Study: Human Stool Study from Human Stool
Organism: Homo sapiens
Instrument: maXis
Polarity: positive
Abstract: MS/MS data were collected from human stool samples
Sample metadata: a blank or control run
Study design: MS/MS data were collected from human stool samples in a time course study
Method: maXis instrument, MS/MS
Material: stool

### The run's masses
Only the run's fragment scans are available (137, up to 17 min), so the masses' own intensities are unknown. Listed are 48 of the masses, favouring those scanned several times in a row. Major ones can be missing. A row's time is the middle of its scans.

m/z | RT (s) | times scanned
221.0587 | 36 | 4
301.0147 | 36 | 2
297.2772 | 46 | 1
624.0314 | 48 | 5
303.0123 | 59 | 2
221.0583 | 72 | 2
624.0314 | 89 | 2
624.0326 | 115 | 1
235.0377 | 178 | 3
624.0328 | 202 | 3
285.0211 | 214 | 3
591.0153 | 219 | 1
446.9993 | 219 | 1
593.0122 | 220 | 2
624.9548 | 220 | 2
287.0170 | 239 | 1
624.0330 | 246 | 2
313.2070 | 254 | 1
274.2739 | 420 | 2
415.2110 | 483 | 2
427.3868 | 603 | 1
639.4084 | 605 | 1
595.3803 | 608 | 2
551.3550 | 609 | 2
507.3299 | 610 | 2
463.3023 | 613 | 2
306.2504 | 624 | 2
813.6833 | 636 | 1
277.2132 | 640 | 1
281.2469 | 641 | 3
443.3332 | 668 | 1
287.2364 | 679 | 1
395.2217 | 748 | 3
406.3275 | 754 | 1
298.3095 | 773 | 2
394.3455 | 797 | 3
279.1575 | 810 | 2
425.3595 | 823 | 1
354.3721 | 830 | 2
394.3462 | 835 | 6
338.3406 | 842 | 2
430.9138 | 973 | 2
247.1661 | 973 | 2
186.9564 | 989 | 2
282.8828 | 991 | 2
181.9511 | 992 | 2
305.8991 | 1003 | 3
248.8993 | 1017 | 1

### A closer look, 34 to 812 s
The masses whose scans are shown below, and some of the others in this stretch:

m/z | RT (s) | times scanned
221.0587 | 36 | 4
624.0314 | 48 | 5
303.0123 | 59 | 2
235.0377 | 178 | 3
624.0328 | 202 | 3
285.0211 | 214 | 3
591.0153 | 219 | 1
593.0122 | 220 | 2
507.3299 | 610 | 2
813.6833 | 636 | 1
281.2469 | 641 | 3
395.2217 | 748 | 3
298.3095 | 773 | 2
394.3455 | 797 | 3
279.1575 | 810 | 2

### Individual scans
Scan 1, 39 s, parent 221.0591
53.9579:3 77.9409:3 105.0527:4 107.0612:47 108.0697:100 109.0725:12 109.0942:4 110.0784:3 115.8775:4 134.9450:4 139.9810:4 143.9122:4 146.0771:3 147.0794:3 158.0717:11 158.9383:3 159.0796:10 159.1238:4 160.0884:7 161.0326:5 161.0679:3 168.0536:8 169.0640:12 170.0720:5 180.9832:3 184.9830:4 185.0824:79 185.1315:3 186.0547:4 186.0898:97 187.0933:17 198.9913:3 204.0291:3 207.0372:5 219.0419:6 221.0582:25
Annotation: Likely formula C10H9ClN4 ([M+H]+, ion C10H10ClN4+).
Possible structures for C10H9ClN4 [M+H]+ (probability): 4-N-(6-chloropyridazin-3-yl)benzene-1,4-diamine, Nc1ccc(Nc2ccc(Cl)nn2)cc1 (0.28); 4-N-(5-chloropyrimidin-2-yl)benzene-1,4-diamine, Nc1ccc(Nc2ncc(Cl)cn2)cc1 (0.04); Nc1ccc(Nc2nccc(Cl)n2)cc1 (in silico) (0.03); something else (0.65)
Fragment ions: 107.0612 C6H7N2+; 158.0717 C9H8N3+ (loss of CH2ClN); 160.0884 C9H10N3+ (loss of CClN); 170.0720 C10H8N3+ (loss of H2ClN); 185.0824 C10H9N4+ (loss of HCl); 221.0582 C10H10ClN4+ (precursor)

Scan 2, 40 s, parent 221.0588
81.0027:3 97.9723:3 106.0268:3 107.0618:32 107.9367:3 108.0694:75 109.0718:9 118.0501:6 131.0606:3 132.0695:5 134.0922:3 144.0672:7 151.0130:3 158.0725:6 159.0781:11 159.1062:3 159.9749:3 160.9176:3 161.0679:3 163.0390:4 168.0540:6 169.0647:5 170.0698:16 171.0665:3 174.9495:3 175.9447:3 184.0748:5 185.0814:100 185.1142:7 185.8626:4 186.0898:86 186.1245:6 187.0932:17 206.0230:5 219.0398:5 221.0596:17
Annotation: Likely formula C10H9ClN4 ([M+H]+, ion C10H10ClN4+).
Possible structures for C10H9ClN4 [M+H]+ (probability): 4-N-(6-chloropyridazin-3-yl)benzene-1,4-diamine, Nc1ccc(Nc2ccc(Cl)nn2)cc1 (0.28); 4-N-(5-chloropyrimidin-2-yl)benzene-1,4-diamine, Nc1ccc(Nc2ncc(Cl)cn2)cc1 (0.04); Nc1ccc(Nc2nccc(Cl)n2)cc1 (in silico) (0.03); something else (0.65)
Fragment ions: 107.0618 C6H7N2+; 158.0725 C9H8N3+ (loss of CH2ClN); 170.0698 C10H8N3+ (loss of H2ClN); 185.0814 C10H9N4+ (loss of HCl); 221.0596 C10H10ClN4+ (precursor)

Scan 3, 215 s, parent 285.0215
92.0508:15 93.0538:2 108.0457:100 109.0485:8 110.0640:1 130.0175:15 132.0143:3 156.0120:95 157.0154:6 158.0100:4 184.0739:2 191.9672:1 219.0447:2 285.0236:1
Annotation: Sulfachloropyridazine, C10H9ClN4O2S, [M+H]+, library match (level 2). SMILES c1(Cl)ccc(NS(=O)(=O)c2ccc(N)cc2)nn1 Ambiguous: Sulfaclozine (Nc1ccc(S(=O)(=O)Nc2cncc(Cl)n2)cc1) fits too.
Fragment ions: 92.0508 C6H6N+; 108.0457 C6H6NO+; 130.0175 C4H5ClN3+; 156.0120 C6H6NO2S+; 285.0236 C10H10ClN4O2S+ (precursor)

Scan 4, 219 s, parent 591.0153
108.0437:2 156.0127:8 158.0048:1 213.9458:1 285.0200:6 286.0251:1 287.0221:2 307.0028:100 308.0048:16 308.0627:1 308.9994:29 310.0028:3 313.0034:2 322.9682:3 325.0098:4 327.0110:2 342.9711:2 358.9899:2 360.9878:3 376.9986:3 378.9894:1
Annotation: Ion formula C20H18Cl2N8NaO4S2+; adduct and structure open. Likely class: Benzene and substituted derivatives.

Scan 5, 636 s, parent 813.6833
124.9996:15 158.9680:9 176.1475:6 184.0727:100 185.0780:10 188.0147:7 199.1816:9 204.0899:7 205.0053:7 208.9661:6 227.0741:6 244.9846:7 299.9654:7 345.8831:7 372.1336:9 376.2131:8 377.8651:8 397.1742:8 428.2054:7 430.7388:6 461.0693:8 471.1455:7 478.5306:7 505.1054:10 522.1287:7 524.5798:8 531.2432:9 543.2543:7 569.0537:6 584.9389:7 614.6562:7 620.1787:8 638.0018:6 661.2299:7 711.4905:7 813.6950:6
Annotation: sphingomyelin; SM 42:2;O2; C47H93N2O6P; [M+H]+. Only the total of carbons and double bonds is known.
Fragment ions: 184.0727 C5H15NO4P+; 199.1816 C11H23N2O+; 205.0053 C10H6O3P+; 478.5306 C33H68N+; 524.5798 C35H74NO+; 614.6562 C43H84N+

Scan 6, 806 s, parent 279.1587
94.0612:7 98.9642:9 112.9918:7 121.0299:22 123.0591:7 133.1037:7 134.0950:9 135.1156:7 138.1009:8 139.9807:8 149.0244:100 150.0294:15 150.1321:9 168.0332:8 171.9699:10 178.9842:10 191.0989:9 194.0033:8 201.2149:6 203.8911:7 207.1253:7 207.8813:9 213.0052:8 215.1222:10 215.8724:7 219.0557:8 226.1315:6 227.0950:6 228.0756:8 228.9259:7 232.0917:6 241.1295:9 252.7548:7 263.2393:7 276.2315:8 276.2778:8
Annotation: Ion formula C16H23O4+; adduct and structure open.
Possible structures for C16H22O4 [M+H]+ (probability): Dibutyl phthalate, CCCCOC(=O)c1ccccc1C(=O)OCCCC (0.21); Octyl hydrogen phthalate, CCCCCCCCOC(=O)c1ccccc1C(=O)O (0.03); something else (0.76)
Fragment ions: 121.0299 C7H5O2+; 135.1156 C10H15+; 149.0244 C8H5O3+

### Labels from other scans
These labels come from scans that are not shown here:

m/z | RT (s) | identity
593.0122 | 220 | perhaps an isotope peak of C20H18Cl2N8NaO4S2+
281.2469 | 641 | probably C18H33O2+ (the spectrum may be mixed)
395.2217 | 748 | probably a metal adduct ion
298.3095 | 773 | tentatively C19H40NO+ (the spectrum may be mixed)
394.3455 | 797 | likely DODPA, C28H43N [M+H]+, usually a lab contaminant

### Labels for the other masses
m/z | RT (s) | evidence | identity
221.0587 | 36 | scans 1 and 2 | probably C10H9ClN4 [M+H]+
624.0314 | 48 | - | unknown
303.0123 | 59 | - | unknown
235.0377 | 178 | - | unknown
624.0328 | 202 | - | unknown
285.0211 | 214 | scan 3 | putatively Sulfachloropyridazine or an isomer, C10H9ClN4O2S [M+H]+, often an added standard
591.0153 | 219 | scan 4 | C20H18Cl2N8NaO4S2+
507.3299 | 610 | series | probably a PEG-type polymer or detergent, in a series with steps of C2H4O
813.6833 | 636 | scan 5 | SM 42:2;O2, C47H93N2O6P [M+H]+
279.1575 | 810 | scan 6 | C16H23O4+